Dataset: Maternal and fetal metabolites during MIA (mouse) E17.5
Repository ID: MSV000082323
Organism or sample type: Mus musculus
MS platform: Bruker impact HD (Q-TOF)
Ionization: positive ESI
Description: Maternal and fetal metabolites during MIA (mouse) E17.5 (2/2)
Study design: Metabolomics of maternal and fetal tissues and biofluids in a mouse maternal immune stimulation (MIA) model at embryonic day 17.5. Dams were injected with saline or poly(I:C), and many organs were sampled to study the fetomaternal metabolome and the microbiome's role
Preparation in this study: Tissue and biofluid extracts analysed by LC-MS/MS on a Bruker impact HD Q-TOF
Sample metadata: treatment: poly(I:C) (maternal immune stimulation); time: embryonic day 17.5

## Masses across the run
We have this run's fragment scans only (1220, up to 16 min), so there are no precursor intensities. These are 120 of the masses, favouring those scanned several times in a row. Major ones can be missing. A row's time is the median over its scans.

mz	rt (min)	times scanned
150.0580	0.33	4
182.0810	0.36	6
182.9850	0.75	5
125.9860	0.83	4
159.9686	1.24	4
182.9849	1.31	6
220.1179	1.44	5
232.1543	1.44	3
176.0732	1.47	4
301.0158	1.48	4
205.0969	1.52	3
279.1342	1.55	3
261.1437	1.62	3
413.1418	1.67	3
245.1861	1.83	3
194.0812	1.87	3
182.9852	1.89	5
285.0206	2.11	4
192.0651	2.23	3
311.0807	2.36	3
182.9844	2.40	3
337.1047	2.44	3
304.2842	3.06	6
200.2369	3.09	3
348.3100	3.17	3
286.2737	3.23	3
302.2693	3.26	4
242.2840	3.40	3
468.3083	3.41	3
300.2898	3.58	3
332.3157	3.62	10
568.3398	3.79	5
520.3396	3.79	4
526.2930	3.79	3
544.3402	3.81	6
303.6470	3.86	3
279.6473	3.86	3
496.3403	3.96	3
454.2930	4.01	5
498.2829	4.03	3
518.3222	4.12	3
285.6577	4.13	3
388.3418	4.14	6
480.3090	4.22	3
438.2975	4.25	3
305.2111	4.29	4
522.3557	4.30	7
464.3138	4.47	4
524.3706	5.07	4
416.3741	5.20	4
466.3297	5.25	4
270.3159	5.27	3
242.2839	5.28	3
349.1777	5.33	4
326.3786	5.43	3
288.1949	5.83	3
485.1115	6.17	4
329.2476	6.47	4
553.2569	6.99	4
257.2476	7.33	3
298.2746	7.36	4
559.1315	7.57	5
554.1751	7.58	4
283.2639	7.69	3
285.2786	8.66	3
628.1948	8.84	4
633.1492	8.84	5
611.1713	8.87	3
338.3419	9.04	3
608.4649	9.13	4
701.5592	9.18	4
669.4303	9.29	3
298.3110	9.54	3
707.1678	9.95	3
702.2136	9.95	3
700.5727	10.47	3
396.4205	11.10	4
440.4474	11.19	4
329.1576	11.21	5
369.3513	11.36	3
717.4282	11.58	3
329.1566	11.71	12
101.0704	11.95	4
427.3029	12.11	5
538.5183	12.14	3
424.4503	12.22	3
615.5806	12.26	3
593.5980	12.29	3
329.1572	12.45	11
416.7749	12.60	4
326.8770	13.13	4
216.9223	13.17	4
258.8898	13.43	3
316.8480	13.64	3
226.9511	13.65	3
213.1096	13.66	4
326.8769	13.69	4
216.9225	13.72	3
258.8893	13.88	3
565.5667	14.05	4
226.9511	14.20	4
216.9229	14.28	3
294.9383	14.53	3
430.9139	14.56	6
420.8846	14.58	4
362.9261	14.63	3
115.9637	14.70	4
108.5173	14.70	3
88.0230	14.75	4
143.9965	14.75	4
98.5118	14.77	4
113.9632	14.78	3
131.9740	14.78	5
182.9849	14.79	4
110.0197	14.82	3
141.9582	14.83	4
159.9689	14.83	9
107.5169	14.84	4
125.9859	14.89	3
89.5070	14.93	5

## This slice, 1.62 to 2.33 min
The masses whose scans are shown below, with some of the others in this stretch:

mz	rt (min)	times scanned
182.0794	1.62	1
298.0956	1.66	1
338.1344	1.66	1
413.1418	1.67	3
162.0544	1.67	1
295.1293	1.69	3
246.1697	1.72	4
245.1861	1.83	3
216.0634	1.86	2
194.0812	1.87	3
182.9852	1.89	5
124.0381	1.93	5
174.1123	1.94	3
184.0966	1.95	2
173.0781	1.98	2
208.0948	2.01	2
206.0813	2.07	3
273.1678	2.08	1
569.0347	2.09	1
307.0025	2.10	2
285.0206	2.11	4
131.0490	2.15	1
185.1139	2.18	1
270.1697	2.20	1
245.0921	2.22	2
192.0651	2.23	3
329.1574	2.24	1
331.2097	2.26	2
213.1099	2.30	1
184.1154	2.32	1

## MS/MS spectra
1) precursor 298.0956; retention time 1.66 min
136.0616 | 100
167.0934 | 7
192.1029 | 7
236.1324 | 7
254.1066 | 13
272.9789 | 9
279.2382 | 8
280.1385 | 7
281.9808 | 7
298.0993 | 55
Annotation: Likely formula C11H15N5O3S ([M+H]+, ion C11H16N5O3S+). This scan alone may not settle the call. Estimated probability 0.82.
Peak assignments:
  298.0993 = C11H16N5O3S+ (precursor)
  254.1066 = C10H16N5OS+
  167.0934 = C7H11N4O+
  136.0616 = C5H6N5+
Possible structures for C11H15N5O3S [M+H]+ (probability):
  5'-methylthioadenosine, CSCC1OC(n2cnc3c(N)ncnc32)C(O)C1O (23%)
  CSC1C(O)C(CO)OC1n1cnc2c(N)ncnc21 (4%)
  other (73%)

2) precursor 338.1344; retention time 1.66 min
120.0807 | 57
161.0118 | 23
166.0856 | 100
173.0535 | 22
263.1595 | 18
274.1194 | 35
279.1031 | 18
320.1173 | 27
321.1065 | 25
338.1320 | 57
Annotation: Likely formula C15H19N3O6 ([M+H]+, ion C15H20N3O6+). Estimated probability 0.76.
Peak assignments:
  338.1320 = C15H20N3O6+ (precursor)
  321.1065 = C15H17N2O6+
  274.1194 = C14H16N3O3+
  166.0856 = C9H12NO2+
  120.0807 = C8H10N+
Possible structures for C15H19N3O6 [M+H]+ (probability):
  Asp-Gly-Phe, NC(CC(=O)O)C(=O)NCC(=O)NC(Cc1ccccc1)C(=O)O (32%)
  Gly-Asp-Phe, NCC(=O)NC(CC(=O)O)C(=O)NC(Cc1ccccc1)C(=O)O (13%)
  O=C(CO)NCC(=O)NCC(=O)NC(Cc1ccccc1)C(=O)O (6%)
  other (49%)

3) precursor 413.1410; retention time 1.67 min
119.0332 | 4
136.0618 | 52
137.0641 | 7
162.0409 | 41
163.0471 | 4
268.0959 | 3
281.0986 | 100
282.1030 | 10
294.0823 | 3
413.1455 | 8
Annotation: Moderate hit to N6-Threonylcarbamoyladenosine, CC(O)C(NC(=O)Nc1ncnc2c1ncn2C1OC(CO)C(O)C1O)C(=O)O; C15H20N6O8 as [M+H]+. The formula is firmer than the structure. Belongs to Purine nucleosides.
Peak assignments:
  413.1455 = C15H21N6O8+ (precursor)
  294.0823 = C11H12N5O5+
  281.0986 = C10H13N6O4+
  136.0618 = C5H6N5+

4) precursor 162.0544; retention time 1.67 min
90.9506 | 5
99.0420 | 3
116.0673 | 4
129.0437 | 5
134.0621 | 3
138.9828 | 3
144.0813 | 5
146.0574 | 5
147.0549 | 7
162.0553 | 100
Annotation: Ion formula probably C9H8NO2+. This scan alone may not settle the call.

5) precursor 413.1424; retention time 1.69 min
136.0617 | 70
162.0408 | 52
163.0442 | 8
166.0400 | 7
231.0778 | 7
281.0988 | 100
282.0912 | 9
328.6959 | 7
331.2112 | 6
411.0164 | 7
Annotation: Tentatively N6-Threonylcarbamoyladenosine, CC(O)C(NC(=O)Nc1ncnc2c1ncn2C1OC(CO)C(O)C1O)C(=O)O (C15H20N6O8, [M+H]+). Estimated probability 0.63. Class: Purine nucleosides.
Peak assignments:
  281.0988 = C10H13N6O4+
  231.0778 = C12H11N2O3+
Possible structures for C15H20N6O8 [M+H]+ (probability):
  N6-Threonylcarbamoyladenosine, CC(O)C(NC(=O)Nc1ncnc2c1ncn2C1OC(CO)C(O)C1O)C(=O)O (63%)
  CC(O)C(NC(=O)Nc1ncnc2c1ncn2C1(CO)OCC(O)C1O)C(=O)O (5%)
  CC(O)C(NC(=O)Nc1ncnc2c1ncn2C1(O)COC(CO)C1O)C(=O)O (3%)
  other (29%)

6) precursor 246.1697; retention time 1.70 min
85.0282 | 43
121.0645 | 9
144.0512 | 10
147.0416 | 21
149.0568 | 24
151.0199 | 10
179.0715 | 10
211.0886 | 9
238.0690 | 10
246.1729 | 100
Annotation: Small ions: 85.0282 C4H5O2+.

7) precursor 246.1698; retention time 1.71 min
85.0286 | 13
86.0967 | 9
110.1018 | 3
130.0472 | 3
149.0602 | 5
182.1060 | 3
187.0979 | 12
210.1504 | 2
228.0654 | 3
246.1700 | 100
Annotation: Composition C12H24NO4+; not identified further.

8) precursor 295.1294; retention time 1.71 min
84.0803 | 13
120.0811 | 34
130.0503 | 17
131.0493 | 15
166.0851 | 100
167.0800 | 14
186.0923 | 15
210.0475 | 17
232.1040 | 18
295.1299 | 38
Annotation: Tentatively Glutamylphenylalanine, NC(CCC(=O)NC(Cc1ccccc1)C(=O)O)C(=O)O (C14H18N2O5, [M+H]+). Estimated probability 0.56. Class: Carboxylic acids and derivatives.
Peak assignments:
  295.1299 = C14H19N2O5+ (precursor)
  186.0923 = C12H12NO+
  167.0800 = C8H11N2O2+
  166.0851 = C9H12NO2+
  131.0493 = C9H7O+
  130.0503 = C5H8NO3+
  120.0811 = C8H10N+
  84.0803 = C5H10N+
Possible structures for C14H18N2O5 [M+H]+ (probability):
  Glutamylphenylalanine, NC(CCC(=O)NC(Cc1ccccc1)C(=O)O)C(=O)O (56%)
  CC(=O)NC(CO)C(=O)NC(Cc1ccccc1)C(=O)O (8%)
  Gaburedin A, O=C(O)CCCNC(=O)NC(Cc1ccccc1)C(=O)O (3%)
  other (33%)

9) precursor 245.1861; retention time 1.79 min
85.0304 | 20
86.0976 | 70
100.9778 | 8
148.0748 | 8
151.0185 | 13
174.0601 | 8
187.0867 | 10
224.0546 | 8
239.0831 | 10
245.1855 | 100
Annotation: Likely formula C12H24N2O3 ([M+H]+, ion C12H25N2O3+).

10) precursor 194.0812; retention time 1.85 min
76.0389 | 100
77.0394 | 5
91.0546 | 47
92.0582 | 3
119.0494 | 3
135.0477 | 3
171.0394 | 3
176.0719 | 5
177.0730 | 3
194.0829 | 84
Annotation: Formula C10H11NO3, ion [M+H]+. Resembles Phenylacetylglycine (O=C(O)CNC(=O)Cc1ccccc1) but not peak for peak; possibly an isomer. Class: Organic acids and derivatives > Carboxylic acids and derivatives.
Peak assignments:
  194.0829 = C10H12NO3+ (precursor)
  176.0719 = C10H10NO2+
  91.0546 = C7H7+
  76.0389 = C2H6NO2+

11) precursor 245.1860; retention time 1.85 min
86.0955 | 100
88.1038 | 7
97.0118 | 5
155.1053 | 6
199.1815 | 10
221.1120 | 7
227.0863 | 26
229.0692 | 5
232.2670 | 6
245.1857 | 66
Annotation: Precursor loses CH2O2 to 199.1815. Small ions: 86.0955 C5H12N+. Commonly read as 86.0955 (leucine or isoleucine immonium), though other structures fit. Ranked ion formulas (unconfirmed): C12H25N2O3+ 0.48.

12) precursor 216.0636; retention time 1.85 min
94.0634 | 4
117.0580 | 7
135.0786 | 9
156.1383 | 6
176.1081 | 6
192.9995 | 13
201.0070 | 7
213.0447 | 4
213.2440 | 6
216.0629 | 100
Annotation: Comes out with scan 10, and together they fit one molecule, C10H11NO3, as [M+H]+ there and [M+Na]+ here. So this ion is probably C10H11NNaO3+.

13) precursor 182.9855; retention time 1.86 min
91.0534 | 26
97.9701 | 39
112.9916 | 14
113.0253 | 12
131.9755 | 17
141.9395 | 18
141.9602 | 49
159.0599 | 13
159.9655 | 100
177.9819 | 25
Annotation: Reads as inorganic or metal-containing ion. Estimated probability 0.80.

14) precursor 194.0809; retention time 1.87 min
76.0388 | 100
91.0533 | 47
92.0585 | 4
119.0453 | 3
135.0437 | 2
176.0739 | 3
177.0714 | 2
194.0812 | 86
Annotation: Tentatively Phenylacetylglycine, O=C(O)CNC(=O)Cc1ccccc1 or a related isomer (C10H11NO3, [M+H]+). Estimated probability 0.66. Class: Carboxylic acids and derivatives.
Peak assignments:
  194.0812 = C10H12NO3+ (precursor)
  91.0533 = C7H7+
  76.0388 = C2H6NO2+
Possible structures for C10H11NO3 [M+H]+ (probability):
  Phenylacetylglycine, O=C(O)CNC(=O)Cc1ccccc1 (45%)
  other (55%)

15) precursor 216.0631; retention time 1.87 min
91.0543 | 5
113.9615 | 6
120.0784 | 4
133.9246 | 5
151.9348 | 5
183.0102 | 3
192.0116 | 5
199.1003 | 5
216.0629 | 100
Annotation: Elutes with scan 10, and together they fit one molecule, C10H11NO3, as [M+H]+ there and [M+Na]+ here. The ion is then C10H11NNaO3+.

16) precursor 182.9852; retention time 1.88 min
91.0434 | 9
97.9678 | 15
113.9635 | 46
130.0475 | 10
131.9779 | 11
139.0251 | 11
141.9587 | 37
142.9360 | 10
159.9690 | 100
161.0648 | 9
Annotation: Reads as inorganic or metal-containing ion. Estimated probability 0.80.

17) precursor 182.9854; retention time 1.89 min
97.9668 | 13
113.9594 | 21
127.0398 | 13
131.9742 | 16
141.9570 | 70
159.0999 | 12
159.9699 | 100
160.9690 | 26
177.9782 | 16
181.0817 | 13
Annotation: Reads as inorganic or metal-containing ion. Estimated probability 0.80.

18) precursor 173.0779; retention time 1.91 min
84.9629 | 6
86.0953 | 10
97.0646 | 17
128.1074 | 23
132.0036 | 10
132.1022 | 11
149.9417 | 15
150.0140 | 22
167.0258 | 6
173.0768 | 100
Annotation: Unassigned.

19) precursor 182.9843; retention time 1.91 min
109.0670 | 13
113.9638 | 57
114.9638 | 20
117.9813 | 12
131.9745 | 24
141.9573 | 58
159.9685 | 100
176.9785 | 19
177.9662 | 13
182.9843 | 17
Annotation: Reads as inorganic or metal-containing ion. This scan alone may not settle the call. Estimated probability 0.77.

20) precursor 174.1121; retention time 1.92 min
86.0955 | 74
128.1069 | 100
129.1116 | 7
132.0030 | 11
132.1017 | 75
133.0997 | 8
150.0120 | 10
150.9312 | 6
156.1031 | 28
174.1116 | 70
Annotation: Likely formula C8H15NO3 ([M+H]+, ion C8H16NO3+). Estimated probability 0.89. Class: Carboxylic acids and derivatives. This scan alone may not settle the call.
Peak assignments:
  174.1116 = C8H16NO3+ (precursor)
  156.1031 = C8H14NO2+
  132.1017 = C6H14NO2+
  128.1069 = C7H14NO+
  86.0955 = C5H12N+
Possible structures for C8H15NO3 [M+H]+ (probability):
  N-acetyl-l-leucine, CC(=O)NC(CC(C)C)C(=O)O (42%)
  N-Acetyl-allo-isoleucine, CCC(C)C(NC(C)=O)C(=O)O (8%)
  N-acetyl-d-norleucine, CCCCC(NC(C)=O)C(=O)O (3%)
  other (47%)

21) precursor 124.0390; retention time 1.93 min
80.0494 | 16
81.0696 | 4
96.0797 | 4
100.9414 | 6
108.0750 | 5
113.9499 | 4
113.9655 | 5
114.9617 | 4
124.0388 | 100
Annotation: Tentatively nicotinic acid, O=C(O)c1cccnc1 (C6H5NO2, [M+H]+).

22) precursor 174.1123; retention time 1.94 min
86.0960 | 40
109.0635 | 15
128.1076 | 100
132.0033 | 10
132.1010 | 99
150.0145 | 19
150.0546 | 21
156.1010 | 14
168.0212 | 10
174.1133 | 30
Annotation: Likely formula C8H15NO3 ([M+H]+, ion C8H16NO3+). This scan alone may not settle the call. Estimated probability 0.75.
Peak assignments:
  174.1133 = C8H16NO3+ (precursor)
  156.1010 = C8H14NO2+
  132.1010 = C6H14NO2+
  128.1076 = C7H14NO+
  109.0635 = C7H9O+
  86.0960 = C5H12N+

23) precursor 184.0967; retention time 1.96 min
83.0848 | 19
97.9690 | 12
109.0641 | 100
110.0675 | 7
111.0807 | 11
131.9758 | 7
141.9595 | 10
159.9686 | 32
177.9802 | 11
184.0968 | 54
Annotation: Composition C9H14NO3+; not identified further. Estimated probability 0.99. Class: Carboxylic acids and derivatives.
Peak assignments:
  184.0968 = C9H14NO3+ (precursor)
  111.0807 = C7H11O+
  109.0641 = C7H9O+
  83.0848 = C6H11+

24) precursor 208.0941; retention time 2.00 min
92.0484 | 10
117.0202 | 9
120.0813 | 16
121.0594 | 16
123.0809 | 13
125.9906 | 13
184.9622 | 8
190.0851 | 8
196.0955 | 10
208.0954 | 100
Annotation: Ion formula probably C9H15NNaO3+. This ion alone may not settle the call.

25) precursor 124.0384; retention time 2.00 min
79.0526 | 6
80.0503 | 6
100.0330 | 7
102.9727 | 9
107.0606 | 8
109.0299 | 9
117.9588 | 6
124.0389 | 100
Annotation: Composition C6H6NO2+; not identified further. This scan alone may not settle the call.

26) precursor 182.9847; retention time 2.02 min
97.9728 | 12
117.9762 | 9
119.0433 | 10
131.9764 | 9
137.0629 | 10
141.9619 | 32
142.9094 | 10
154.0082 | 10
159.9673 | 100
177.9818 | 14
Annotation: Reads as inorganic or metal-containing ion. Estimated probability 0.80.

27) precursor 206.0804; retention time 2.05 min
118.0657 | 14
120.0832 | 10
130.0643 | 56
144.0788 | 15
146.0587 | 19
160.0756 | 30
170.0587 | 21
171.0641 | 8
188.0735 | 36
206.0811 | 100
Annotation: [M+H]+ of C11H11NO3, probably Indolelactic acid, O=C(O)C(O)Cc1c[nH]c2ccccc12. Estimated probability 0.84. Class: Indoles and derivatives.
Peak assignments:
  206.0811 = C11H12NO3+ (precursor)
  170.0587 = C11H8NO+
  160.0756 = C10H10NO+
  146.0587 = C9H8NO+
  130.0643 = C9H8N+ indolylmethyl (quinolinium)
  118.0657 = C8H8N+
Possible structures for C11H11NO3 [M+H]+ (probability):
  Indolelactic acid, O=C(O)C(O)Cc1c[nH]c2ccccc12 (84%)
  other (16%)

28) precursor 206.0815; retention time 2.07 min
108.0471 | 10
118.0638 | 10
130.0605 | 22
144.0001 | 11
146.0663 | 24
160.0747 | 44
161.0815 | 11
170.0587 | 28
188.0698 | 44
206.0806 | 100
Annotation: Tentatively Indolelactic acid, O=C(O)C(O)Cc1c[nH]c2ccccc12 (C11H11NO3, [M+H]+).

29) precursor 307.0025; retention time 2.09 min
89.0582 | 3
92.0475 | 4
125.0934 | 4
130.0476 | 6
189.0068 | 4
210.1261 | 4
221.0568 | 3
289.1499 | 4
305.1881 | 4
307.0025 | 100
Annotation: Composition C10H9ClN4NaO2S+; not identified further. This ion alone may not settle the call.

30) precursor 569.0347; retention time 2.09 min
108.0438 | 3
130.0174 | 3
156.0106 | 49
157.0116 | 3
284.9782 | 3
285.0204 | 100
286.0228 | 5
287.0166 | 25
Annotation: Composition C20H19Cl2N8O4S2+; not identified further. Estimated probability 0.99. Class: Benzene and substituted derivatives.

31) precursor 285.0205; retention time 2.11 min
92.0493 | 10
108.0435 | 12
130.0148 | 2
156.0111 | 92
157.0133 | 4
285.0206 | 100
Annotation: Tentatively Sulfachloropyridazine, Nc1ccc(S(=O)(=O)Nc2ccc(Cl)nn2)cc1 (C10H9ClN4O2S, [M+H]+). Estimated probability 0.59. Class: Benzene and substituted derivatives.
Peak assignments:
  285.0206 = C10H10ClN4O2S+ (precursor)
  156.0111 = C6H6NO2S+
  108.0435 = C6H6NO+
  92.0493 = C6H6N+
Possible structures for C10H9ClN4O2S [M+H]+ (probability):
  Sulfachloropyridazine, Nc1ccc(S(=O)(=O)Nc2ccc(Cl)nn2)cc1 (59%)
  Sulfaclozine, Nc1ccc(S(=O)(=O)Nc2cncc(Cl)n2)cc1 (4%)
  other (37%)

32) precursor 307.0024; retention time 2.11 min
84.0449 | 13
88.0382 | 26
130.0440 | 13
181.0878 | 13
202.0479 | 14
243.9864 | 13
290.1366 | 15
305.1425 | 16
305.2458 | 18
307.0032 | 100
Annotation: Comes out with scan 31, and together they fit one molecule, C10H9ClN4O2S, as [M+H]+ there and [M+Na]+ here. So this ion is probably C10H9ClN4NaO2S+.

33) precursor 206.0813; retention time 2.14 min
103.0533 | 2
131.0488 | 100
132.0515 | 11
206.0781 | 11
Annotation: Ion formula probably C11H12NO3+. This scan alone may not settle the call. Estimated probability 0.80.
Peak assignments:
  131.0488 = C9H7O+

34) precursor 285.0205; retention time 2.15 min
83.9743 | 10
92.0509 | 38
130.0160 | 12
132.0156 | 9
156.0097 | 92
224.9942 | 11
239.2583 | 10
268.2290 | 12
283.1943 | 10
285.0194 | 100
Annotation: Tentatively Sulfachloropyridazine, Nc1ccc(S(=O)(=O)Nc2ccc(Cl)nn2)cc1 (C10H9ClN4O2S, [M+H]+).

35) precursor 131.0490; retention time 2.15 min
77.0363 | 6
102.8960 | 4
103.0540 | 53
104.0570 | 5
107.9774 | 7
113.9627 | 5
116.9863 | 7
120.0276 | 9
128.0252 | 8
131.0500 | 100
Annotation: Likely formula C9H6O ([M+H]+, ion C9H7O+). Estimated probability 0.95.
Peak assignments:
  131.0500 = C9H7O+ (precursor)
  103.0540 = C8H7+
Possible structures for C9H8O2 [M+H-H2O]+ (probability):
  Cinnamic acid, O=C(O)C=Cc1ccccc1 (15%)
  other (85%)

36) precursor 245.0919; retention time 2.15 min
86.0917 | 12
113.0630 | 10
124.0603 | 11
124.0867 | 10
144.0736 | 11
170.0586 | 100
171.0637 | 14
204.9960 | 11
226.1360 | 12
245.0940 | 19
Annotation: Ion formula probably C13H13N2O3+.

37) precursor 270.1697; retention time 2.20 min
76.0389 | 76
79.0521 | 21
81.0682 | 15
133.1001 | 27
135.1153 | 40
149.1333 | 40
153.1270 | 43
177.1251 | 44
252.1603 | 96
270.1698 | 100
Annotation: Likely formula C14H23NO4 ([M+H]+, ion C14H24NO4+). Estimated probability 0.81. Class: Carboxylic acids and derivatives.
Peak assignments:
  270.1698 = C14H24NO4+ (precursor)
  252.1603 = C14H22NO3+
  153.1270 = C10H17O+
  149.1333 = C11H17+
  133.1001 = C10H13+
  76.0389 = C2H6NO2+

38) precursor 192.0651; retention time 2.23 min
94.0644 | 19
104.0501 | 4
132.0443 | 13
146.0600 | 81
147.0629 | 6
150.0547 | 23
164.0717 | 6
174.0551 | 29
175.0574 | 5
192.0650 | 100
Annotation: Likely formula C10H9NO3 ([M+H]+, ion C10H10NO3+). Estimated probability 0.87.
Peak assignments:
  192.0650 = C10H10NO3+ (precursor)
  174.0551 = C10H8NO2+
  164.0717 = C9H10NO2+
  150.0547 = C8H8NO2+
  146.0600 = C9H8NO+
  132.0443 = C8H6NO+
  104.0501 = C7H6N+
  94.0644 = C6H8N+

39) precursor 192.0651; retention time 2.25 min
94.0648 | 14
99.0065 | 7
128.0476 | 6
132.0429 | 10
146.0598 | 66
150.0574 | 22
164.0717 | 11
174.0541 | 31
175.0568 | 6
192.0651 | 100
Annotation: Likely formula C10H9NO3 ([M+H]+, ion C10H10NO3+). Estimated probability 0.84.
Peak assignments:
  192.0651 = C10H10NO3+ (precursor)
  174.0541 = C10H8NO2+
  164.0717 = C9H10NO2+
  146.0598 = C9H8NO+
  99.0065 = C4H3O3+
  94.0648 = C6H8N+

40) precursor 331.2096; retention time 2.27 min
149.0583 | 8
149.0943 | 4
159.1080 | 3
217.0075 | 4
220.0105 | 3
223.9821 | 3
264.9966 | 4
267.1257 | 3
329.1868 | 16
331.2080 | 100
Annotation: No confident match or formula.

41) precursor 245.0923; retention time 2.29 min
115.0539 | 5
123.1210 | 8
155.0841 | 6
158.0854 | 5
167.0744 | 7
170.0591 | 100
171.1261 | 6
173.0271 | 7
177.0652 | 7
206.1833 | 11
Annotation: Likely formula C13H12N2O3 ([M+H]+, ion C13H13N2O3+). Estimated probability 0.74.
Peak assignments:
  177.0652 = C9H9N2O2+
  170.0591 = C11H8NO+
  155.0841 = C12H11+
  115.0539 = C9H7+
Possible structures for C13H12N2O3 [M+H]+ (probability):
  Indolyl-3-acryloylglycine, O=C(O)CNC(=O)C=Cc1c[nH]c2ccccc12 (21%)
  other (79%)

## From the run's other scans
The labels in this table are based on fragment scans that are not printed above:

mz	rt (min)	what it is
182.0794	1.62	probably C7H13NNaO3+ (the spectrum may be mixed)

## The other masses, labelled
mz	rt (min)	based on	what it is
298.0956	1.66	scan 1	probably C11H15N5O3S [M+H]+
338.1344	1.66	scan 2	probably C15H19N3O6 [M+H]+
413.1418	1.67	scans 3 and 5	tentatively N6-Threonylcarbamoyladenosine or an isomer, C15H20N6O8 [M+H]+
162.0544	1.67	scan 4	tentatively C9H8NO2+
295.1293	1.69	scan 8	tentatively Glutamylphenylalanine, C14H18N2O5 [M+H]+
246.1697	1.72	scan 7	probably C12H24NO4+
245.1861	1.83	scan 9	probably C12H24N2O3 [M+H]+
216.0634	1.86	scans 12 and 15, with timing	probably [M+Na]+ of the molecule that gives 194.0812 (tentatively Phenylacetylglycine or an isomer)
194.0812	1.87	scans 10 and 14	tentatively Phenylacetylglycine or an isomer, C10H11NO3 [M+H]+
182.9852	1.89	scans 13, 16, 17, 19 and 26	probably an inorganic or metal-containing ion
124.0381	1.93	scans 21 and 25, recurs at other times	tentatively nicotinic acid, C6H5NO2 [M+H]+ (perhaps background, or a peak's tail)
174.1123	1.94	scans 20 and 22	probably C8H15NO3 [M+H]+
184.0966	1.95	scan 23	C9H14NO3+
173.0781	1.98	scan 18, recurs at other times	unassigned (perhaps background, or a peak's tail)
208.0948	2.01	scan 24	tentatively C9H15NNaO3+
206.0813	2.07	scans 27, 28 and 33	likely Indolelactic acid, C11H11NO3 [M+H]+
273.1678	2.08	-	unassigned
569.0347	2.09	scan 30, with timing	probably [2M+H]+ of the molecule that gives 285.0206 (tentatively Sulfachloropyridazine), often an added standard
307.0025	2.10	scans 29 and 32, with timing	probably [M+Na]+ of the molecule that gives 285.0206 (tentatively Sulfachloropyridazine), often an added standard
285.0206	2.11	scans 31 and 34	tentatively Sulfachloropyridazine, C10H9ClN4O2S [M+H]+, often an added standard
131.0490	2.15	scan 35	probably C9H6O [M+H]+
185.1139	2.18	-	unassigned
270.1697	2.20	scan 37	probably C14H23NO4 [M+H]+
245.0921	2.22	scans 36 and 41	probably C13H12N2O3 [M+H]+
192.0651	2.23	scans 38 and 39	probably C10H9NO3 [M+H]+
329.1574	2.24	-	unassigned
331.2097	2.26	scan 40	unassigned
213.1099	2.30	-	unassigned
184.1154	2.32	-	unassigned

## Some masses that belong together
- At 1.87 min, 2 masses probably come from one molecule, tentatively Phenylacetylglycine or an isomer (C10H11NO3): 194.0812 [M+H]+ and 216.0634 [M+Na]+.
- At 2.11 min, 3 masses probably come from one molecule, tentatively Sulfachloropyridazine (C10H9ClN4O2S), often an added standard: 285.0206 [M+H]+, 307.0025 [M+Na]+ and 569.0347 [2M+H]+.